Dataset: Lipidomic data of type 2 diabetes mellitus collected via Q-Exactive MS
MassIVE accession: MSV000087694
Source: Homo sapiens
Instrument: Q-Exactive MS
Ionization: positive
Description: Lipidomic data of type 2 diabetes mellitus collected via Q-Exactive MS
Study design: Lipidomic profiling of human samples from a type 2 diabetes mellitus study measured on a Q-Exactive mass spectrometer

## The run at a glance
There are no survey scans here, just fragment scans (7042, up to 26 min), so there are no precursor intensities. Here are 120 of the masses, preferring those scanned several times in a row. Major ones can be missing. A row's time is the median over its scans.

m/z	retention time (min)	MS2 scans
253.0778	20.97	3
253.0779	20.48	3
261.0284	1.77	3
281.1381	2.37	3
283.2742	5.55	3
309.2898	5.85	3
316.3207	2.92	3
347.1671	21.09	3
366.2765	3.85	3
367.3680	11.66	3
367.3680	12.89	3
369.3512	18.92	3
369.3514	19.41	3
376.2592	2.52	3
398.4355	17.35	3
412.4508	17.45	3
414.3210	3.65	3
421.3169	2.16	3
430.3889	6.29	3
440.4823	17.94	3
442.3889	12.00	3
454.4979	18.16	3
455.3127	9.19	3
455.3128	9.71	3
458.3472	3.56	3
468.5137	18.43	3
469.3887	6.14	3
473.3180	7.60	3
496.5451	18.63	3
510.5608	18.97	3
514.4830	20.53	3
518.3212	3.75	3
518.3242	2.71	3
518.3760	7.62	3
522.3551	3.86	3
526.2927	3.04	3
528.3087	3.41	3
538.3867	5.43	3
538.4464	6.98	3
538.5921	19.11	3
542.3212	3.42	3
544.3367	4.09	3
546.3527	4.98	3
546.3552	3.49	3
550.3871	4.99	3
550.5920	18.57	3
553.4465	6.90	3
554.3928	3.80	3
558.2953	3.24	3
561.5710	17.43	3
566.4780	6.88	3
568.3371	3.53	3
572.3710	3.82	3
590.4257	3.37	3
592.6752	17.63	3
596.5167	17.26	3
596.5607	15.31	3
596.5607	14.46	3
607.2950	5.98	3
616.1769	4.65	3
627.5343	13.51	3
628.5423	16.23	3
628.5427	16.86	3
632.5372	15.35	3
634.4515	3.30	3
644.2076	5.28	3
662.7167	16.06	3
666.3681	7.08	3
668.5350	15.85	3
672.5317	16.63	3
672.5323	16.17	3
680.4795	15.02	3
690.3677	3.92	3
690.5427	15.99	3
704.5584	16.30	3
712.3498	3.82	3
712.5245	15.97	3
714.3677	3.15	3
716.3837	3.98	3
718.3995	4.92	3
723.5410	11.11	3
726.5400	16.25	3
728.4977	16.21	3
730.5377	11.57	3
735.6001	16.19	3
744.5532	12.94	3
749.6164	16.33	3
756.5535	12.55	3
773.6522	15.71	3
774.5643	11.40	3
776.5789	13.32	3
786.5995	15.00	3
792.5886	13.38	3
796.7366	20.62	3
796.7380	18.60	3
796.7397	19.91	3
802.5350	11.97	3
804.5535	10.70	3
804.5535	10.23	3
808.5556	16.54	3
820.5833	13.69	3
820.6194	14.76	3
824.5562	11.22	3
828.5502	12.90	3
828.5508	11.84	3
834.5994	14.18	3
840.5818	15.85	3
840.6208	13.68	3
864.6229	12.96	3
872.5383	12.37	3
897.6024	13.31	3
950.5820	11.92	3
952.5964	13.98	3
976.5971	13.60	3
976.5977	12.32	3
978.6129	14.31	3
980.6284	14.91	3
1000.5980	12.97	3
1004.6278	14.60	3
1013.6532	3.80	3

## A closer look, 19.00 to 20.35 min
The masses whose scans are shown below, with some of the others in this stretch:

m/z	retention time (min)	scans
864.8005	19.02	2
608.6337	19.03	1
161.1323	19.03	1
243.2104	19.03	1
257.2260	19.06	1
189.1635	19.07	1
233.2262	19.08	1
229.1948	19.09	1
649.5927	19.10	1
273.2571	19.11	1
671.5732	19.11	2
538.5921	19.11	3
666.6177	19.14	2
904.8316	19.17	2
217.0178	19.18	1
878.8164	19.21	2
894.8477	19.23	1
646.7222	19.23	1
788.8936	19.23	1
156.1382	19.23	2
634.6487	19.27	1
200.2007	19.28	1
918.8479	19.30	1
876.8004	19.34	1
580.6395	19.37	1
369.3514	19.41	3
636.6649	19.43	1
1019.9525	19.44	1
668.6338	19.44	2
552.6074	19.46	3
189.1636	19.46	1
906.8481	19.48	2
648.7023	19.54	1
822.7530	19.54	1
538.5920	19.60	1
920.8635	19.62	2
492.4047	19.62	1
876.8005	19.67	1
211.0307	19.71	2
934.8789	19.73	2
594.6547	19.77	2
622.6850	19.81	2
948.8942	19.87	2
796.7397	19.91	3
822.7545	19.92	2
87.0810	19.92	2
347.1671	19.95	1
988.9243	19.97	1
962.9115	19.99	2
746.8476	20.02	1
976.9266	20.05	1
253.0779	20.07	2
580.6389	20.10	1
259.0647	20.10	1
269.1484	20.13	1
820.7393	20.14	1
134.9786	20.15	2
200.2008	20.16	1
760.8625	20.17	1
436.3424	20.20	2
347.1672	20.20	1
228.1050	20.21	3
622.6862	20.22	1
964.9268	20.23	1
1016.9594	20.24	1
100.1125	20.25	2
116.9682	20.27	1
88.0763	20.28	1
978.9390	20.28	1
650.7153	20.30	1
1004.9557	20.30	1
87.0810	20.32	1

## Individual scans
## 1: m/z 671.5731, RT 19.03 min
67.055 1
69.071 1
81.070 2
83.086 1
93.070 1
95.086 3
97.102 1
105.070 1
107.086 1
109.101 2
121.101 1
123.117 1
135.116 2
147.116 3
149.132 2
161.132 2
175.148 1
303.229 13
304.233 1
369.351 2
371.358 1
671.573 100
Composition C45H76NaO2+; not identified further. Estimated probability 0.99.
Peak assignments:
- 671.573 = C45H76NaO2+ precursor
- 175.148 = C13H19+
- 161.132 = C12H17+
- 149.132 = C11H17+
- 147.116 = C11H15+
- 135.116 = C10H15+
- 123.117 = C9H15+
- 121.101 = C9H13+
- 109.101 = C8H13+
- 107.086 = C8H11+
- 105.070 = C8H9+
- 97.102 = C7H13+
- 95.086 = C7H11+
- 93.070 = C7H9+
- 83.086 = C6H11+
- 81.070 = C6H9+
- 69.071 = C5H9+
- 67.055 = C5H7+

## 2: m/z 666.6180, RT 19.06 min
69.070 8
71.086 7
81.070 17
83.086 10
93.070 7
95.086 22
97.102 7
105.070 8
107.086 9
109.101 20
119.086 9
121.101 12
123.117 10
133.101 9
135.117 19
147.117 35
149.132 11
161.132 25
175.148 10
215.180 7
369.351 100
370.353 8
CE 18:2, C45H76O2, [M+NH4]+; cholesteryl ester by its class-specific fragments.
Peak assignments:
- 215.180 = C16H23+
- 175.148 = C13H19+
- 161.132 = C12H17+
- 149.132 = C11H17+
- 147.117 = C11H15+
- 135.117 = C10H15+
- 133.101 = C10H13+
- 123.117 = C9H15+
- 121.101 = C9H13+
- 119.086 = C9H11+
- 109.101 = C8H13+
- 107.086 = C8H11+
- 105.070 = C8H9+
- 97.102 = C7H13+
- 95.086 = C7H11+
- 93.070 = C7H9+
- 83.086 = C6H11+
- 81.070 = C6H9+
- 71.086 = C5H11+
- 69.070 = C5H9+

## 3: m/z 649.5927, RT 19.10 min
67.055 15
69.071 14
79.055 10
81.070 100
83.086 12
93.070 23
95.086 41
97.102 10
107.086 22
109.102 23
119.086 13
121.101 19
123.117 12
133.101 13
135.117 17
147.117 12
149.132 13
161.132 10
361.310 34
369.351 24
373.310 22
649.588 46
Elutes with scan 2, and together they fit one molecule, C45H76O2, as [M+NH4]+ there and [M+H]+ here. A weak lead: CE 18:2, C45H76O2, [M+H]+. Estimated probability 0.54.
Peak assignments:
- 649.588 = C45H77O2+ precursor
- 373.310 = C25H41O2+
- 161.132 = C12H17+
- 149.132 = C11H17+
- 147.117 = C11H15+
- 135.117 = C10H15+
- 133.101 = C10H13+
- 123.117 = C9H15+
- 121.101 = C9H13+
- 119.086 = C9H11+
- 109.102 = C8H13+
- 107.086 = C8H11+
- 97.102 = C7H13+
- 95.086 = C7H11+
- 93.070 = C7H9+
- 83.086 = C6H11+
- 81.070 = C6H9+
- 79.055 = C6H7+
- 69.071 = C5H9+
- 67.055 = C5H7+

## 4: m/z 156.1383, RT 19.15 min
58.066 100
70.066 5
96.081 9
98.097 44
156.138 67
[M+H]+ of C9H17NO; best candidate, uncertain: Triacetonamine, CC1(C)CC(=O)CC(C)(C)N1. Estimated probability 0.66.
Peak assignments:
- 156.138 = C9H18NO+ precursor
- 98.097 = C6H12N+
- 96.081 = C6H10N+
- 70.066 = C4H8N+
- 58.066 = C3H8N+
Possible structures for C9H17NO [M+H]+ (probability):
- Triacetonamine, CC1(C)CC(=O)CC(C)(C)N1: 0.66
- none of these: 0.34

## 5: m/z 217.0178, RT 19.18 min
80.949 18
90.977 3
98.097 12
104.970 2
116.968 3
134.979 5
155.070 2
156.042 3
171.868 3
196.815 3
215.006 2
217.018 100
Reads as inorganic or metal-containing ion. Estimated probability 0.80.

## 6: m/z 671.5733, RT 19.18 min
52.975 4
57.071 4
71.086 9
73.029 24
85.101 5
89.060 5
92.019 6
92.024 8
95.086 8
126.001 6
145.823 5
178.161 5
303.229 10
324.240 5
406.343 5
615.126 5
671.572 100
Appears at about the same time as scan 2, and the two masses fit one molecule, C45H76O2, as [M+NH4]+ there and [M+Na]+ here. That would make the ion C45H76NaO2+.
Peak assignments:
- 671.572 = C45H76NaO2+ precursor
- 303.229 = C18H32NaO2+
- 95.086 = C7H11+
- 85.101 = C6H13+
- 73.029 = C3H5O2+
- 71.086 = C5H11+
- 57.071 = C4H9+

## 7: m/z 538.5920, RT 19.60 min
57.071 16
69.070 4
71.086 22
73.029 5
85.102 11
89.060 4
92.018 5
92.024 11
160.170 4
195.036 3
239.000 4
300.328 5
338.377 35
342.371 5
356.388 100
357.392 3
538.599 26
Ion formula probably C36H76NO+.

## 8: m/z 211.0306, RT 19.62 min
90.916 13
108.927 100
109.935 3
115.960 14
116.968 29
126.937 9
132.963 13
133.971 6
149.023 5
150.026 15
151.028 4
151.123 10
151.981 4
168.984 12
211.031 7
Reads as inorganic or metal-containing ion. Estimated probability 0.80.

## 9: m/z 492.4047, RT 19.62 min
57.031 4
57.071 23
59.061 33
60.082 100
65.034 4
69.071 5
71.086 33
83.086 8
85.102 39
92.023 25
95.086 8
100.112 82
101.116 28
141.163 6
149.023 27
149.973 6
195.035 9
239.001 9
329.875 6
Ion formula probably C30H54NO4+. The call may need more than this one scan. Estimated probability 0.67.
Peak assignments:
- 149.023 = C8H5O3+
- 141.163 = C10H21+
- 95.086 = C7H11+
- 85.102 = C6H13+
- 83.086 = C6H11+
- 71.086 = C5H11+
- 69.071 = C5H9+
- 57.071 = C4H9+

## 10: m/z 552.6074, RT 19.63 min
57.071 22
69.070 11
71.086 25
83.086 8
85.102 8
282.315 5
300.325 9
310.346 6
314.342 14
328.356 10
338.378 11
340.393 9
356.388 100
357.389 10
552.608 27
C37H78NO+; most likely C37H78NO as [M]+. No structure assigned.

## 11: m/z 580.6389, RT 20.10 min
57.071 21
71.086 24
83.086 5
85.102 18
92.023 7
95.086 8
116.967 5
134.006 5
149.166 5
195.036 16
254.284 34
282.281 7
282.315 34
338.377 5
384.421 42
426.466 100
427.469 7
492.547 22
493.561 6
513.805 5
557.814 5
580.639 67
Composition C39H82NO+; not identified further.

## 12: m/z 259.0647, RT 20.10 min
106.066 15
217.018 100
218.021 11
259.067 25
Precursor loses C3H6 to 217.018. Candidate ion formulas, none certain: C12H11N4OS+ 0.55. The first would be C12H10N4OS as [M+H]+. Under C12H11N4OS+: fragments: 217.018 C9H5N4OS+, 106.066 C7H8N+. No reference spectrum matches.

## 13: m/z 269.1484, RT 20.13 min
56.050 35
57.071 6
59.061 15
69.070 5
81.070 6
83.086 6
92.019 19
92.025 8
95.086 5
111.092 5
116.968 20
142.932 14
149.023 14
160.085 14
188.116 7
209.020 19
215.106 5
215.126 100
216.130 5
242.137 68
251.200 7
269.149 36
Small ions: 111.092 C6H11N2+, 95.086 C7H11+, 83.086 C6H11+, 81.070 C6H9+, 69.070 C5H9+, 59.061 C2H7N2+. No formula scored well. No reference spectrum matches.

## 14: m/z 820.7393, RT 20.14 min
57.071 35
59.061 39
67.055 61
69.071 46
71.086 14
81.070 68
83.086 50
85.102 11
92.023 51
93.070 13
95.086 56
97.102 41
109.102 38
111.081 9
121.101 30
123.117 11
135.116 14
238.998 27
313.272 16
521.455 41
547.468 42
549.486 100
Composition C51H98NO6+; not identified further. Estimated probability 1.00. Class: Glycerolipids.
Peak assignments:
- 135.116 = C10H15+
- 123.117 = C9H15+
- 121.101 = C9H13+
- 111.081 = C7H11O+
- 109.102 = C8H13+
- 97.102 = C7H13+
- 95.086 = C7H11+
- 93.070 = C7H9+
- 85.102 = C6H13+
- 83.086 = C6H11+
- 81.070 = C6H9+
- 71.086 = C5H11+
- 69.071 = C5H9+
- 67.055 = C5H7+
- 57.071 = C4H9+

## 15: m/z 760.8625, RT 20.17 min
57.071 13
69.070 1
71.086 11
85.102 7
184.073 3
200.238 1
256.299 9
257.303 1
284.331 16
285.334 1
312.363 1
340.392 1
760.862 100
Ion formula probably C53H110N+. Estimated probability 0.69.
Peak assignments:
- 760.862 = C53H110N+ precursor
- 200.238 = C13H30N+
- 85.102 = C6H13+
- 71.086 = C5H11+
- 57.071 = C4H9+
Possible structures for C53H110N [M]+ (probability):
- hexadecyl-methyl-dioctadecylazanium, CCCCCCCCCCCCCCCCCC[N+](C)(CCCCCCCCCCCCCCCC)CCCCCCCCCCCCCCCCCC: 0.33
- ethyl-tri(heptadecyl)azanium, CCCCCCCCCCCCCCCCC[N+](CC)(CCCCCCCCCCCCCCCCC)CCCCCCCCCCCCCCCCC: 0.20
- none of these: 0.47

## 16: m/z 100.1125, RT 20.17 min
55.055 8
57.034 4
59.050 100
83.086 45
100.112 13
Composition C6H14N+; not identified further. Much of the strong signal is not assigned to this ion.

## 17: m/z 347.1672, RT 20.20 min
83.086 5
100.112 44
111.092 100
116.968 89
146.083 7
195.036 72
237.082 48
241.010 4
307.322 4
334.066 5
Small ions: 111.092 C6H11N2+, 100.112 C6H14N+. No formula scored well. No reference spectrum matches.

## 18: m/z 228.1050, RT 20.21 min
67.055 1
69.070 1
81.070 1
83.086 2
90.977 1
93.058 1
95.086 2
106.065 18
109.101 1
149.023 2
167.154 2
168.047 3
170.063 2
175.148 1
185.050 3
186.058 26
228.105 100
Ion formula probably C11H18NO2S+. The call may need more than this one scan. Estimated probability 0.79.
Peak assignments:
- 228.105 = C11H18NO2S+ precursor
- 186.058 = C8H12NO2S+
- 170.063 = C8H12NOS+
- 168.047 = C8H10NOS+
- 109.101 = C8H13+
- 106.065 = C7H8N+
- 95.086 = C7H11+
- 83.086 = C6H11+
- 69.070 = C5H9+

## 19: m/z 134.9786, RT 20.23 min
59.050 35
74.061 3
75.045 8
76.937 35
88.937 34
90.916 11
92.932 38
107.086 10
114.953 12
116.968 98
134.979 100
Reads as inorganic or metal-containing ion. Estimated probability 0.80.

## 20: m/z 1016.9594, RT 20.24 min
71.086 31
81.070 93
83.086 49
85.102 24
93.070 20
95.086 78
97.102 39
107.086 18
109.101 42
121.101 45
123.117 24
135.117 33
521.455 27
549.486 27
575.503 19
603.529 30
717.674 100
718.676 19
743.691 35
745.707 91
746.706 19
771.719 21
Composition C65H126NO6+; not identified further. Estimated probability 0.93.
Peak assignments:
- 746.706 = C48H92NO4+
- 745.707 = C49H93O4+
- 743.691 = C49H91O4+
- 135.117 = C10H15+
- 123.117 = C9H15+
- 121.101 = C9H13+
- 109.101 = C8H13+
- 107.086 = C8H11+
- 97.102 = C7H13+
- 95.086 = C7H11+
- 93.070 = C7H9+
- 85.102 = C6H13+
- 83.086 = C6H11+
- 81.070 = C6H9+
- 71.086 = C5H11+

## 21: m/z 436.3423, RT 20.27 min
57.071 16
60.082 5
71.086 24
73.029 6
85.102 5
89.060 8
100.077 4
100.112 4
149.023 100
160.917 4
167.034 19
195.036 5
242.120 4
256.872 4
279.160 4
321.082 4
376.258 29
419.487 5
[M+NH4]+ of C26H42O4; a weak lead is Diisononyl phthalate, CC(C)CCCCCCOC(=O)c1ccccc1C(=O)OCCCCCCC(C)C or something close to it. Estimated probability 0.53.
Peak assignments:
- 279.160 = C16H23O4+
- 167.034 = C8H7O4+
- 149.023 = C8H5O3+
- 85.102 = C6H13+
- 73.029 = C3H5O2+
- 71.086 = C5H11+
- 57.071 = C4H9+

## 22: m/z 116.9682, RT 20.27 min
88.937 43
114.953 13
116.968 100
Reads as inorganic or metal-containing ion. Estimated probability 0.80.

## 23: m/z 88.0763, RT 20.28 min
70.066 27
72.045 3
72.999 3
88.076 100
Composition C4H10NO+; not identified further. Estimated probability 0.92.
Peak assignments:
- 88.076 = C4H10NO+ precursor
- 72.045 = C3H6NO+
- 70.066 = C4H8N+
Possible structures (probability):
- Diethanolamine, OCCNCCO as [M+H-H2O]+: 0.28
- 1,2-dimethylaziridin-2-ol, CN1CC1(C)O as [M+H]+: 0.05
- 2-(1-Aziridinyl)ethanol, OCCN1CC1 as [M+H]+: 0.04
- none of these: 0.63

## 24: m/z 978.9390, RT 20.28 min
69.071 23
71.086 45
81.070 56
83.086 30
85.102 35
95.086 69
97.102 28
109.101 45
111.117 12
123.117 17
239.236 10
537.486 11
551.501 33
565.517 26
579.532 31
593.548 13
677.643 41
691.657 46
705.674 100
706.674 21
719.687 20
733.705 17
Composition C62H124NO6+; not identified further. Estimated probability 0.98. Class: Glycerolipids.
Peak assignments:
- 706.674 = C45H88NO4+
- 123.117 = C9H15+
- 111.117 = C8H15+
- 109.101 = C8H13+
- 97.102 = C7H13+
- 95.086 = C7H11+
- 85.102 = C6H13+
- 83.086 = C6H11+
- 81.070 = C6H9+
- 71.086 = C5H11+
- 69.071 = C5H9+

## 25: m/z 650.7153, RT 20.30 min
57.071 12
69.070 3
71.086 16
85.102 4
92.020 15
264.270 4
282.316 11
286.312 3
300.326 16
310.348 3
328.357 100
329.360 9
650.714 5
Small ions: 71.086 C5H11+. Candidate ion formulas, none certain: C44H92NO+ 0.24. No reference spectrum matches.

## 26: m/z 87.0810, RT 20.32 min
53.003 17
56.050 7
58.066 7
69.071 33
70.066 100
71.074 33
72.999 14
Precursor loses H2O to 69.071. Small ions: 69.071 C5H9+, 58.066 C3H8N+. No formula scored well. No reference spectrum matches.

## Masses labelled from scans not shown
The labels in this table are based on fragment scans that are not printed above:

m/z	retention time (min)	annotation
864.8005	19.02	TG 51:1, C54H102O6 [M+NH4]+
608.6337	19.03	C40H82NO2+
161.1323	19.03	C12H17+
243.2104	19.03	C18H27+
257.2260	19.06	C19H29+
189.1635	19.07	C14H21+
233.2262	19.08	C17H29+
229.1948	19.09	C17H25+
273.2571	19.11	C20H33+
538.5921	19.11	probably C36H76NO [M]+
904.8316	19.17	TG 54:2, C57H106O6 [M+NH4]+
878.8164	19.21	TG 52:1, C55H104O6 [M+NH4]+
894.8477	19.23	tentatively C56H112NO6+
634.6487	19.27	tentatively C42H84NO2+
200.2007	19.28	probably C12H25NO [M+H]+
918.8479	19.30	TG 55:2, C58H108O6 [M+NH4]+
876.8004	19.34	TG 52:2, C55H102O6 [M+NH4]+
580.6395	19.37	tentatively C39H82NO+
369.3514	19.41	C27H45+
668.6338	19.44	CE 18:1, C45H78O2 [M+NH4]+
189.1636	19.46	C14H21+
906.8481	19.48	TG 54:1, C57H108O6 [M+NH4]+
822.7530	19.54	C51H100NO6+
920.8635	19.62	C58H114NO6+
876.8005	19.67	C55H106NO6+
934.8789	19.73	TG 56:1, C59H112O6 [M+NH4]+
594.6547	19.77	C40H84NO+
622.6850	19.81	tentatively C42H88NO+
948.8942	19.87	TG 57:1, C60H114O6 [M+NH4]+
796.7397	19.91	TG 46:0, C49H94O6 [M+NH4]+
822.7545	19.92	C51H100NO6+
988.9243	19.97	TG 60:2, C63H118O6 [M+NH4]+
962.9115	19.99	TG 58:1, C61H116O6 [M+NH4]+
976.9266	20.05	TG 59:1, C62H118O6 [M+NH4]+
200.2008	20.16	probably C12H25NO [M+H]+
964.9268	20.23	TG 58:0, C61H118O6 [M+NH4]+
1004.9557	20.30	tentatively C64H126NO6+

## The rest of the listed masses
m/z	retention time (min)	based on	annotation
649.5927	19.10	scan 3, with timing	probably [M+H]+ of the molecule that gives 666.6177 (CE 18:2)
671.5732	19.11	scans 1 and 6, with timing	probably [M+Na]+ of the molecule that gives 666.6177 (CE 18:2)
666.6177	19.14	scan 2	CE 18:2, C45H76O2 [M+NH4]+
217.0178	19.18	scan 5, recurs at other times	probably an inorganic or metal-containing ion (perhaps background, or a peak's tail)
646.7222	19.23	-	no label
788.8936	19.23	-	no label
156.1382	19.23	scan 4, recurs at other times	tentatively Triacetonamine, C9H17NO [M+H]+, usually a lab contaminant (perhaps background, or a peak's tail)
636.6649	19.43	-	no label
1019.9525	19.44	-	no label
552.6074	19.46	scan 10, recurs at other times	probably C37H78NO [M]+ (perhaps background, or a peak's tail)
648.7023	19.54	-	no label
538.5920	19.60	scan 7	tentatively C36H76NO+
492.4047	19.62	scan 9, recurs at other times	tentatively C30H54NO4+ (perhaps background, or a peak's tail)
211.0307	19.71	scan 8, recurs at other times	probably an inorganic or metal-containing ion (perhaps background, or a peak's tail)
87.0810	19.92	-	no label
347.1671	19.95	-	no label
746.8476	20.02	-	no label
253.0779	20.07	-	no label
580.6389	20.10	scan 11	probably C39H82NO+
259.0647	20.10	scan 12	no label
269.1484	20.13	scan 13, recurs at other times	no label (perhaps background, or a peak's tail)
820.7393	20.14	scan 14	C51H98NO6+
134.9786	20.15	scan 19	probably an inorganic or metal-containing ion
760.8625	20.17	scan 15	tentatively C53H110N+
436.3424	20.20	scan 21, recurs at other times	tentatively Diisononyl phthalate or an isomer, C26H42O4 [M+NH4]+, usually a lab contaminant (perhaps background, or a peak's tail)
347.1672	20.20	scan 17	no label
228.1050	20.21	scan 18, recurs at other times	tentatively C11H18NO2S+ (perhaps background, or a peak's tail)
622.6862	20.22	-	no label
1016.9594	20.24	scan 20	C65H126NO6+
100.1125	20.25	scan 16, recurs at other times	probably C6H14N+ (the spectrum may be mixed) (perhaps background, or a peak's tail)
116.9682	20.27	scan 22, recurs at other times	probably an inorganic or metal-containing ion (perhaps background, or a peak's tail)
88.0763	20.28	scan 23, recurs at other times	C4H10NO+ (perhaps background, or a peak's tail)
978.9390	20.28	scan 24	C62H124NO6+
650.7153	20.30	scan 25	no label
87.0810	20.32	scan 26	no label

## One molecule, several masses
- At 19.14 min, 3 masses probably come from one molecule, CE 18:2 (C45H76O2): 666.6177 [M+NH4]+, 649.5927 [M+H]+ and 671.5732 [M+Na]+.